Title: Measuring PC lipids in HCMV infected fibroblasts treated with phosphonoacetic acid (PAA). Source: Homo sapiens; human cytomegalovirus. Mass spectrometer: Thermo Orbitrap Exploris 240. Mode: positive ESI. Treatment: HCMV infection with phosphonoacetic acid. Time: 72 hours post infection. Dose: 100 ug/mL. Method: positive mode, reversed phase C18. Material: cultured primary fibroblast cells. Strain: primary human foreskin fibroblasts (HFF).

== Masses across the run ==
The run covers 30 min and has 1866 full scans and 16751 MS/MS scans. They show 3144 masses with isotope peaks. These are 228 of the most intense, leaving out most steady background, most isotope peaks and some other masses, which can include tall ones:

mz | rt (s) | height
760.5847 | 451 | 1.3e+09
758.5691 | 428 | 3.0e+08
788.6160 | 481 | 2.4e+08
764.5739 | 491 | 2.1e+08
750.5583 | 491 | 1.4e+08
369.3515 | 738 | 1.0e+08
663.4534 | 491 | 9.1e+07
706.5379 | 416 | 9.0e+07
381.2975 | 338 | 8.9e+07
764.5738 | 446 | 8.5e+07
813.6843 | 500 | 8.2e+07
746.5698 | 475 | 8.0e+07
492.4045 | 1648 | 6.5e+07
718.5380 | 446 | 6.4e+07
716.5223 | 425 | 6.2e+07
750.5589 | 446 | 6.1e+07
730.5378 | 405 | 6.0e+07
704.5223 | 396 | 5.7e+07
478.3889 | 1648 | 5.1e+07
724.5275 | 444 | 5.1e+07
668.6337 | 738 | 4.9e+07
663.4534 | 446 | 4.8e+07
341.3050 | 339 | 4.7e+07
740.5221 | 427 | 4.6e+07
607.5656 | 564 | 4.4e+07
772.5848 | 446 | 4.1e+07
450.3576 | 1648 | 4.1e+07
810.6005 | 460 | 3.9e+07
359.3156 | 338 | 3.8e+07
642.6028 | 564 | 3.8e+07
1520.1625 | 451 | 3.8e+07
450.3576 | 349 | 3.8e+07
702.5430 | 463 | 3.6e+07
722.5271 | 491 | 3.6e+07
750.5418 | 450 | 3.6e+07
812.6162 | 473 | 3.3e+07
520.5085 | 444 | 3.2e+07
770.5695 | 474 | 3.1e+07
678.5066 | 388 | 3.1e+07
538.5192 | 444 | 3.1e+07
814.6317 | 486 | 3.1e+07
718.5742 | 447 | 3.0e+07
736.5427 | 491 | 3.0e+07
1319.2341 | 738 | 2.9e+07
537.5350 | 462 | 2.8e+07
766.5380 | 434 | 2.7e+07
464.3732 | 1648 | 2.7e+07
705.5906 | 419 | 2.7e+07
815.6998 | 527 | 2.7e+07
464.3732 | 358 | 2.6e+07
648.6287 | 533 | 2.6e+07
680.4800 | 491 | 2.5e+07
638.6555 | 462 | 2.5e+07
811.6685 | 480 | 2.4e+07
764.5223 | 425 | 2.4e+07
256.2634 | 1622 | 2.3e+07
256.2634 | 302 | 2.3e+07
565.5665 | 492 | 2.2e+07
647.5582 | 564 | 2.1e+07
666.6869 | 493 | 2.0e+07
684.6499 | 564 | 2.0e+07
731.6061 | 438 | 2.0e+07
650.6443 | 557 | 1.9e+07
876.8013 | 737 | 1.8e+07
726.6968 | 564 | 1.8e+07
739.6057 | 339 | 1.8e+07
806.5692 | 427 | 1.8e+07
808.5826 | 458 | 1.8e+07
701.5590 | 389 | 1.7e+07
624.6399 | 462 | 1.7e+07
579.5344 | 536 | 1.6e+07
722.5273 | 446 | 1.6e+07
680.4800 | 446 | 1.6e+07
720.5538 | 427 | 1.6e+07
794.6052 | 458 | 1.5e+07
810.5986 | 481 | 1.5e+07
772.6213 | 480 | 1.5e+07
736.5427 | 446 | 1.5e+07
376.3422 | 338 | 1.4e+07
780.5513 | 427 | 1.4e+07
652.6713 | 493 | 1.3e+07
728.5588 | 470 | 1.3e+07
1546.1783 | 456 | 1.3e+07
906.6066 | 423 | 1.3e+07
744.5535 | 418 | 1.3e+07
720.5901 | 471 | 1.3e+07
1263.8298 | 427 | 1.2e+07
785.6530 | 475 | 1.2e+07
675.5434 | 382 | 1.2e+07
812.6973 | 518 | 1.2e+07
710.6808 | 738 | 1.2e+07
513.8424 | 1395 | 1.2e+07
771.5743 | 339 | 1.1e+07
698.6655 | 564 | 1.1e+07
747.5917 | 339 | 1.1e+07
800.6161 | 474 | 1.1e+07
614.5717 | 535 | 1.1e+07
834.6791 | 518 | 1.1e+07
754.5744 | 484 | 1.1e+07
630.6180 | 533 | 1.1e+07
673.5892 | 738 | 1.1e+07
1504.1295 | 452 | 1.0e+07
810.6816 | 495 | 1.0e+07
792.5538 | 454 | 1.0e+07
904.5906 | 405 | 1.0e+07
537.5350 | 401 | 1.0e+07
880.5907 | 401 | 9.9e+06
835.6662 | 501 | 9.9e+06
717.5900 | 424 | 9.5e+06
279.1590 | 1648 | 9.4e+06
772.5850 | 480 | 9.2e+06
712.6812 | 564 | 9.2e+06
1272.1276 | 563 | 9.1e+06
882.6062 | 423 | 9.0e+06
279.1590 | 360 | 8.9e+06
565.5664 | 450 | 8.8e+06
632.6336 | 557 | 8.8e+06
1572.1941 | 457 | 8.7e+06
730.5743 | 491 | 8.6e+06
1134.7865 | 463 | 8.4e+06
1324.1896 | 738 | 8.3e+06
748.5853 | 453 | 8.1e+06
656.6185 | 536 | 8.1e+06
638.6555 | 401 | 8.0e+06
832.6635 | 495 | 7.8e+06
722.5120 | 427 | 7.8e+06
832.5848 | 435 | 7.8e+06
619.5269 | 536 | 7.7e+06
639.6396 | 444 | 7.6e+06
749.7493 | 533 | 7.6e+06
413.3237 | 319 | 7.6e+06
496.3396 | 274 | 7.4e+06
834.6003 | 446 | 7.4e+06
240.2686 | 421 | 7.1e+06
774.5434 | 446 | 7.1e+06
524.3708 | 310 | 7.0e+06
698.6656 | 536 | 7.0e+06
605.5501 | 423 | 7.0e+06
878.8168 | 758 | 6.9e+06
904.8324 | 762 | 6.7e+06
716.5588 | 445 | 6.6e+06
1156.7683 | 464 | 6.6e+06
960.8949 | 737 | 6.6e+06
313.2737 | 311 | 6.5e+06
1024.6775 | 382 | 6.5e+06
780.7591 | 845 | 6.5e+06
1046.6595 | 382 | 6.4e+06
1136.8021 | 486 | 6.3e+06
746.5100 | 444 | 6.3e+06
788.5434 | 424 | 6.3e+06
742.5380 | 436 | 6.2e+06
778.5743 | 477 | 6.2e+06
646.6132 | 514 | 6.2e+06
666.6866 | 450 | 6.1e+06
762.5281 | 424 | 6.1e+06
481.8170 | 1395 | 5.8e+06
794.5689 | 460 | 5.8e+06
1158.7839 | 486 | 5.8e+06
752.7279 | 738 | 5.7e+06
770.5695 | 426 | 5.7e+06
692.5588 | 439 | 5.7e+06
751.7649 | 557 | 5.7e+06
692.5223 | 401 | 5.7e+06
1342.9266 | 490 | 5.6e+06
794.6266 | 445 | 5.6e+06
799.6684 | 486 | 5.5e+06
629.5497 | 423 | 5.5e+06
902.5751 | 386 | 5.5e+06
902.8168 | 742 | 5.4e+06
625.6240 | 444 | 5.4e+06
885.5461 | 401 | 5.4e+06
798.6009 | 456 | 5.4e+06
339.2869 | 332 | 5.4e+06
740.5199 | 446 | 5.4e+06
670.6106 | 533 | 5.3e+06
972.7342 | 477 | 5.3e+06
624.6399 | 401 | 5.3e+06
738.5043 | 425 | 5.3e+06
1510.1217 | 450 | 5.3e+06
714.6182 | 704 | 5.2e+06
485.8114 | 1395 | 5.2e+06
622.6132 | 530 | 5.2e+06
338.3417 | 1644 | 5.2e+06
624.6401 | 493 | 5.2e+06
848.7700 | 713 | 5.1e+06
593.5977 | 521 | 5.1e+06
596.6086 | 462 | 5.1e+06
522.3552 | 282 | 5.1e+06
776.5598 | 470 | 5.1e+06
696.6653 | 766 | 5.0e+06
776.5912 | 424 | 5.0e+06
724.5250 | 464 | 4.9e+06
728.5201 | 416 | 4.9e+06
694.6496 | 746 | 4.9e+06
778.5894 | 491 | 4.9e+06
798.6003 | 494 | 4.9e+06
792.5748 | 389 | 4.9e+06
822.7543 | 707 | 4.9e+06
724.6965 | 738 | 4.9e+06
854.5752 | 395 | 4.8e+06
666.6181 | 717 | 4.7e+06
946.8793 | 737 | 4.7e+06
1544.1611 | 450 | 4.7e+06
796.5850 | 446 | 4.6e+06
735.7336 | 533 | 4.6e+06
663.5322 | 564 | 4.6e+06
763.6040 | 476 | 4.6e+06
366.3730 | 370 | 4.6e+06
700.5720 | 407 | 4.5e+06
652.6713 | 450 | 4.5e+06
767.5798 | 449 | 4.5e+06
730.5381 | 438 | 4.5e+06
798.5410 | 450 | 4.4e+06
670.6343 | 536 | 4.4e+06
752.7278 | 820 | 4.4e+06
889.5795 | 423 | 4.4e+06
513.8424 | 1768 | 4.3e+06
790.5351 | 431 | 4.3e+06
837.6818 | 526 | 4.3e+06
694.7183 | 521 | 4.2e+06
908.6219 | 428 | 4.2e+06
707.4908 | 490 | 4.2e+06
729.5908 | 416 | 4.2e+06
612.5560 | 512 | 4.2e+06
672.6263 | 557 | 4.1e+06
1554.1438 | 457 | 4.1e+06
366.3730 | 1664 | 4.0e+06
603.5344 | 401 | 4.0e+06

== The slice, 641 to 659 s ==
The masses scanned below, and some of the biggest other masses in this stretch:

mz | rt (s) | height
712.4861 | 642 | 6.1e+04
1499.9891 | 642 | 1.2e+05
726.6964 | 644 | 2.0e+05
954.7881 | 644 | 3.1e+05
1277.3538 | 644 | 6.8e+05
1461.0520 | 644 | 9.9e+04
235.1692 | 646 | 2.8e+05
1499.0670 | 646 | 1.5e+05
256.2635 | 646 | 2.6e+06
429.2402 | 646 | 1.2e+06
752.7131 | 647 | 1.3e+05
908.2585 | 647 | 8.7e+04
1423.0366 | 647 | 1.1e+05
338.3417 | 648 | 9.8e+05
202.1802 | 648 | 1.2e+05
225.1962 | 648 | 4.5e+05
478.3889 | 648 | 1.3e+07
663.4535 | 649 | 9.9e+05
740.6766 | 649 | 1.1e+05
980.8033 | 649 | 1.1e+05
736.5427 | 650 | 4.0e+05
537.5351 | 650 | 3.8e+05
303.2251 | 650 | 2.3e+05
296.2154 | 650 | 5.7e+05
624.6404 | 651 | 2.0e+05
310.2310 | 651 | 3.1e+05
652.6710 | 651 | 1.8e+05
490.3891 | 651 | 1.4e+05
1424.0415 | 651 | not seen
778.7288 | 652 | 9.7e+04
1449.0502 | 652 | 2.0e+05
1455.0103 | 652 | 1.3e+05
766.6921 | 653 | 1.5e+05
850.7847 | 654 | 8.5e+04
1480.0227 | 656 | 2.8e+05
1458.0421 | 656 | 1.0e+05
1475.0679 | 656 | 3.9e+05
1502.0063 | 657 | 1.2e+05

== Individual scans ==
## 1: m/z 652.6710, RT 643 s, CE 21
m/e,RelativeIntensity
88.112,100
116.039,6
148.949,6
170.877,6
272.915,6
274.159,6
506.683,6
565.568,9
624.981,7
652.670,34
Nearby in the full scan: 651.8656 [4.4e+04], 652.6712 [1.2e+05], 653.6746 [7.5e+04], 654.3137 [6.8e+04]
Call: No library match. Candidate ion formulas, none certain: C41H86N3O2+ 0.29.

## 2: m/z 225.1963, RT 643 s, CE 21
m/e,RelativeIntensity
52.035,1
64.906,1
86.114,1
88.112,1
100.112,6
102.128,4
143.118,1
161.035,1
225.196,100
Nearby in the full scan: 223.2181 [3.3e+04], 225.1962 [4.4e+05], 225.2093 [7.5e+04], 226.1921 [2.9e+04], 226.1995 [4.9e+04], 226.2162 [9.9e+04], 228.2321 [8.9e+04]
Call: [M+H]+ of C13H24N2O: Dicyclohexylurea, O=C(NC1CCCCC1)NC1CCCCC1. (p = 0.92). Likely class: Organic carbonic acids and derivatives.
Ranked candidates for C13H24N2O [M+H]+:
Dicyclohexylurea, O=C(NC1CCCCC1)NC1CCCCC1: 0.92
other: 0.08
Peak assignments:
88.112 C5H14N+
100.112 C6H14N+
102.128 C6H16N+
143.118 C7H15N2O+ loss of C6H10
225.196 precursor

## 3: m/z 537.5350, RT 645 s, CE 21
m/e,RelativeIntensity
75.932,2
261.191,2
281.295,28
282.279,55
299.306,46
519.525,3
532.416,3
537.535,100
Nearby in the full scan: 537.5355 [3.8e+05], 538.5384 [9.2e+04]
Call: [M+H]+ of C34H68N2O2; probably N-[2-(hexadecanoylamino)ethyl]hexadecanamide, CCCCCCCCCCCCCCCC(=O)NCCNC(=O)CCCCCCCCCCCCCCC or a near isomer. (p = 0.72). Likely class: Fatty Acyls.
Peak assignments:
281.295 C18H37N2+
282.279 C18H36NO+
299.306 C18H39N2O+
519.525 C34H67N2O+ loss of H2O
537.535 precursor

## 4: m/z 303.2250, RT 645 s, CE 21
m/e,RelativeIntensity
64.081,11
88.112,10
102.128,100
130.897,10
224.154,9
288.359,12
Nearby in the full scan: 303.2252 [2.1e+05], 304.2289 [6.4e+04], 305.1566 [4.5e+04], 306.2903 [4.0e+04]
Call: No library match. No confident formula.

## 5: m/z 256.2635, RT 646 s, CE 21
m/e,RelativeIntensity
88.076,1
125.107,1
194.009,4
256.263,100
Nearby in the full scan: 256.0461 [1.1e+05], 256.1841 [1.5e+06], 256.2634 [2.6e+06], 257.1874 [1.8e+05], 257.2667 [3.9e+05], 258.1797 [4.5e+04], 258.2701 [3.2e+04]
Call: Composition C16H34NO+; not identified further. Possibly formed in the source.

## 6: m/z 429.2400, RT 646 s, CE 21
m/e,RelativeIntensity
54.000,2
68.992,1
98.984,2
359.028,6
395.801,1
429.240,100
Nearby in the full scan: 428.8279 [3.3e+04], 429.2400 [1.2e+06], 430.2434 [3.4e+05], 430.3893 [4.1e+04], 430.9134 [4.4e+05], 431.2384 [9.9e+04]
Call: Reads as siloxane background ion. A better scan would help confirm this. (p = 0.93)

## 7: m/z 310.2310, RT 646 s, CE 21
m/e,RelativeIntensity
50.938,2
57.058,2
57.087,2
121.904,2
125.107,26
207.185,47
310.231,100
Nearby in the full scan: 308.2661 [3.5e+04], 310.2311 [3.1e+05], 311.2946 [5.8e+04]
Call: Tentatively N,N'-dicyclohexylthiomorpholine-4-carboximidamide, C1CCC(N=C(NC2CCCCC2)N2CCSCC2)CC1 (C17H31N3S, [M+H]+). A better scan would help confirm this. (p = 0.52).
Ranked candidates for C17H31N3S [M+H]+:
N,N'-dicyclohexylthiomorpholine-4-carboximidamide, C1CCC(N=C(NC2CCCCC2)N2CCSCC2)CC1: 0.52
other: 0.48
Peak assignments:
125.107 C7H13N2+
207.185 C13H23N2+
310.231 precursor

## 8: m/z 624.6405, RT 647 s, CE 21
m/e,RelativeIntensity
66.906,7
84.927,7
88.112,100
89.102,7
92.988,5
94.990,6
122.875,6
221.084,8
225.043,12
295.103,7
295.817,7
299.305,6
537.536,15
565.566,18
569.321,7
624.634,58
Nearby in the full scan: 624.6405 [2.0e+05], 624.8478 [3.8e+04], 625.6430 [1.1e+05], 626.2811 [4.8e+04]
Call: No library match. Candidate ion formulas, none certain: C39H82N3O2+ 0.15. Mass differences fit C3H9N to 565.566.

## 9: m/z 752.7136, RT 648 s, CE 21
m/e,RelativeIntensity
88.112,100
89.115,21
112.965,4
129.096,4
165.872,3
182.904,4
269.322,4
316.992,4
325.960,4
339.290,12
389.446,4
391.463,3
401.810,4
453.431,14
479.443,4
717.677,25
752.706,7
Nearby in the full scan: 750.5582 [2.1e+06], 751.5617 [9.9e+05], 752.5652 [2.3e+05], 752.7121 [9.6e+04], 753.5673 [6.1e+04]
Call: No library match. Candidate ion formulas, none certain: C47H94NO5+ 0.79. Under C47H94NO5+: assigned ions: 717.677 C47H89O4+, 453.431 C29H57O3+, 339.290 C21H39O3+. The spectrum may be mixed.

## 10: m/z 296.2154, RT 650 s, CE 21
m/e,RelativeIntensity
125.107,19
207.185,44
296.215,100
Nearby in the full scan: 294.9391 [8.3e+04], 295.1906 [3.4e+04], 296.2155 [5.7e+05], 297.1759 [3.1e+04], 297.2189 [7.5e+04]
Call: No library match. Candidate ion formulas, none certain: C16H30N3S+ 0.79. Under C16H30N3S+: assigned ions: 207.185 C13H23N2+, 125.107 C7H13N2+.

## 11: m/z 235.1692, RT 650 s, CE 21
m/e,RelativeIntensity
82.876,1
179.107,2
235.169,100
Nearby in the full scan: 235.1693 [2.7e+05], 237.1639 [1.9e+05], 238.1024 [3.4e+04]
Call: Composition C15H23O2+; not identified further. A better scan would help confirm this. (p = 0.92).
Peak assignments:
179.107 C11H15O2+ loss of C4H8
235.169 precursor

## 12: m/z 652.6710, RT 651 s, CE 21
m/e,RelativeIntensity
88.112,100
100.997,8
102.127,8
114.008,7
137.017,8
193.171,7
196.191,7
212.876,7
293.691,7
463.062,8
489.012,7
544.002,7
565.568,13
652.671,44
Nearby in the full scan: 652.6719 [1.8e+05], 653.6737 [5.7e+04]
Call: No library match. Candidate ion formulas, none certain: C41H86N3O2+ 0.18.

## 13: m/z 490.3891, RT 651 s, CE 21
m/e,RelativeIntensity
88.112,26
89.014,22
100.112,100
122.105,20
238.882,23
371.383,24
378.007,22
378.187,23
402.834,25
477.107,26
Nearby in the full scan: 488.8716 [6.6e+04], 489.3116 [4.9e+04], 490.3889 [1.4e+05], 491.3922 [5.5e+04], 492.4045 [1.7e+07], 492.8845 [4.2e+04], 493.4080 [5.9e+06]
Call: Tentative composition C30H52NO4+. Some main peaks are unassigned, so the spectrum may be mixed.

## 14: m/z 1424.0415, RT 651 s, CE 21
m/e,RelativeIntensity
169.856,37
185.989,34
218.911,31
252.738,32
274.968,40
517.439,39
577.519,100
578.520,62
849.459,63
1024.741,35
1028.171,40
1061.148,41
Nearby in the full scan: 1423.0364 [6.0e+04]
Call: Tentative composition C77H150NO17P2+. The selected precursor is its M+1 isotope peak.

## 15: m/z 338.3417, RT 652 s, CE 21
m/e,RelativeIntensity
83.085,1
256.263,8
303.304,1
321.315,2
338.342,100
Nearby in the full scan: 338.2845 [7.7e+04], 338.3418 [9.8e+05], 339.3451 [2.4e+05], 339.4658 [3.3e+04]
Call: C22H44NO+; most likely C22H43NO as [M+H]+. No structure assigned. (p = 0.75).
Ranked candidates for C22H43NO [M+H]+:
N-cyclohexylhexadecanamide, CCCCCCCCCCCCCCCC(=O)NC1CCCCC1: 0.11
other: 0.89
Peak assignments:
83.085 C6H11+
256.263 C16H34NO+ loss of C6H10
321.315 C22H41O+ loss of NH3
338.342 precursor

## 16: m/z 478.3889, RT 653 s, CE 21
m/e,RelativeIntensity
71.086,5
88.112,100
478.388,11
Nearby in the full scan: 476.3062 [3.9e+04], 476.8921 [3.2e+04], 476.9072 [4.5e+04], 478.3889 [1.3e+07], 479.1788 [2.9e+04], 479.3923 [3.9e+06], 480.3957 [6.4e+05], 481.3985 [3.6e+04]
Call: Tentative composition C29H52NO4+. (p = 0.85). Likely class: Steroids and steroid derivatives.
Peak assignments:
71.086 C5H11+
88.112 C5H14N+
478.388 precursor

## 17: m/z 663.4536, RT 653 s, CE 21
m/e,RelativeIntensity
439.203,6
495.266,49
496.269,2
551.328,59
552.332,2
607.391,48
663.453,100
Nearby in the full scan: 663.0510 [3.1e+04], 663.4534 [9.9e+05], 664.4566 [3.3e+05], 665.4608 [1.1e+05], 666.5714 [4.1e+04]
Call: [M+H]+ of C42H63O4P, probably Tris(2,4-di-tert-butylphenyl)phosphate, CC(C)(C)c1ccc(OP(=O)(Oc2ccc(C(C)(C)C)cc2C(C)(C)C)Oc2ccc(C(C)(C)C)cc2C(C)(C)C)c(C(C)(C)C)c1. (p = 0.81). Likely class: Organic phosphoric acids and derivatives.
Ranked candidates for C42H63O4P [M+H]+:
Tris(2,4-di-tert-butylphenyl)phosphate, CC(C)(C)c1ccc(OP(=O)(Oc2ccc(C(C)(C)C)cc2C(C)(C)C)Oc2ccc(C(C)(C)C)cc2C(C)(C)C)c(C(C)(C)C)c1: 0.81
other: 0.19
Peak assignments:
439.203 C26H32O4P+
495.266 C30H40O4P+
551.328 C34H48O4P+
607.391 C38H56O4P+ loss of C4H8
663.453 precursor

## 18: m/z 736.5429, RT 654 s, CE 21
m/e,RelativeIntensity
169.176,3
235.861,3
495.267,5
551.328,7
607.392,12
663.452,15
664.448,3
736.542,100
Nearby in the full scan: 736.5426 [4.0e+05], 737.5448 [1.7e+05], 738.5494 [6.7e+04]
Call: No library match. Candidate ion formulas, none certain: C46H75NO4P+ 0.33.

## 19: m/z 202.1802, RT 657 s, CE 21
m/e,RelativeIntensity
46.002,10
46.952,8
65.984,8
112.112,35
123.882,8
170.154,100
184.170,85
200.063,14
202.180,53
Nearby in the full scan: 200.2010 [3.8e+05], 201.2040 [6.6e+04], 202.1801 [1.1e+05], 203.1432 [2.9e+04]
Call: C11H24NO2+; most likely C11H23NO2 as [M+H]+. No structure assigned. (p = 0.97).
Ranked candidates for C11H23NO2 [M+H]+:
11-aminoundecanoicacid, NCCCCCCCCCCC(=O)O: 0.11
other: 0.89
Peak assignments:
112.112 C7H14N+ loss of C4H10O2
170.154 C10H20NO+ loss of CH4O
184.170 C11H22NO+ loss of H2O
202.180 precursor

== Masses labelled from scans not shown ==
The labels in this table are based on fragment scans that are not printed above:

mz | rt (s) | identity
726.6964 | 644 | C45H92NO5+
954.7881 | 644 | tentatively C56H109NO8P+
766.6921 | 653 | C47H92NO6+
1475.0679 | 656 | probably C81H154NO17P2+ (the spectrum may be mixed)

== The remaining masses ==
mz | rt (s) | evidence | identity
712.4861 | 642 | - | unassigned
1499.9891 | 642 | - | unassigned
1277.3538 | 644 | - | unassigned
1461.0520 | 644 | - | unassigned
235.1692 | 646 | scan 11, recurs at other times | probably C15H23O2+ (perhaps background, or a peak's tail)
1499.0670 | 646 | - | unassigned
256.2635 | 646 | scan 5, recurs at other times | probably C16H34NO+ (perhaps background, or a peak's tail)
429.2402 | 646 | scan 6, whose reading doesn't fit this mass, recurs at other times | unassigned (perhaps background, or a peak's tail)
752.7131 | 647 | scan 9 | unassigned
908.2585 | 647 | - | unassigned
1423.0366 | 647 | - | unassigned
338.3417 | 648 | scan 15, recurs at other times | probably C22H43NO [M+H]+ (perhaps background, or a peak's tail)
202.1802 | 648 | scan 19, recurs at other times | probably C11H23NO2 [M+H]+ (perhaps background, or a peak's tail)
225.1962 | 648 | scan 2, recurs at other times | Dicyclohexylurea, C13H24N2O [M+H]+, usually a lab contaminant (perhaps background, or a peak's tail)
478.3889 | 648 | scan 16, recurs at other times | tentatively C29H52NO4+ (perhaps background, or a peak's tail)
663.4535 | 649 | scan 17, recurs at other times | likely Tris(2,4-di-tert-butylphenyl)phosphate, C42H63O4P [M+H]+, usually a lab contaminant (perhaps background, or a peak's tail)
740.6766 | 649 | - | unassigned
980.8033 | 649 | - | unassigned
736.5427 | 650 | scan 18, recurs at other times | unassigned (perhaps background, or a peak's tail)
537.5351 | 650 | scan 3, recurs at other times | likely N-[2-(hexadecanoylamino)ethyl]hexadecanamide or an isomer, C34H68N2O2 [M+H]+, usually a lab contaminant (perhaps background, or a peak's tail)
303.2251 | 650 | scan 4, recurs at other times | unassigned (perhaps background, or a peak's tail)
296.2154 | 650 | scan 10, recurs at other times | unassigned (perhaps background, or a peak's tail)
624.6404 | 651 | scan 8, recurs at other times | unassigned (perhaps background, or a peak's tail)
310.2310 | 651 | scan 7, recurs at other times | tentatively N,N'-dicyclohexylthiomorpholine-4-carboximidamide, C17H31N3S [M+H]+ (perhaps background, or a peak's tail)
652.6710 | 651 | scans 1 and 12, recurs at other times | unassigned (perhaps background, or a peak's tail)
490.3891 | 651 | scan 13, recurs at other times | tentatively C30H52NO4+ (the spectrum may be mixed) (perhaps background, or a peak's tail)
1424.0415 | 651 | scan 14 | perhaps an isotope peak of C77H150NO17P2+ (not in the survey scan, so doubtful)
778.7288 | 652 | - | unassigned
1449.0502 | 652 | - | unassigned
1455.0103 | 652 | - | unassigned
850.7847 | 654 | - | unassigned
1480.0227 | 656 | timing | probably [M+Na]+ of the molecule that gives 1475.0679 (C81H150O17P2)
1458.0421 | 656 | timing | probably [M+H]+ of the molecule that gives 1475.0679 (C81H150O17P2)
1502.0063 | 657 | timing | probably [M+2Na-H]+ of the molecule that gives 1475.0679 (C81H150O17P2)

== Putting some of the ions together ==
- At 656 s, 4 masses probably come from one molecule, C81H150O17P2: 1475.0679 [M+NH4]+, 1458.0421 [M+H]+, 1480.0227 [M+Na]+ and 1502.0063 [M+2Na-H]+.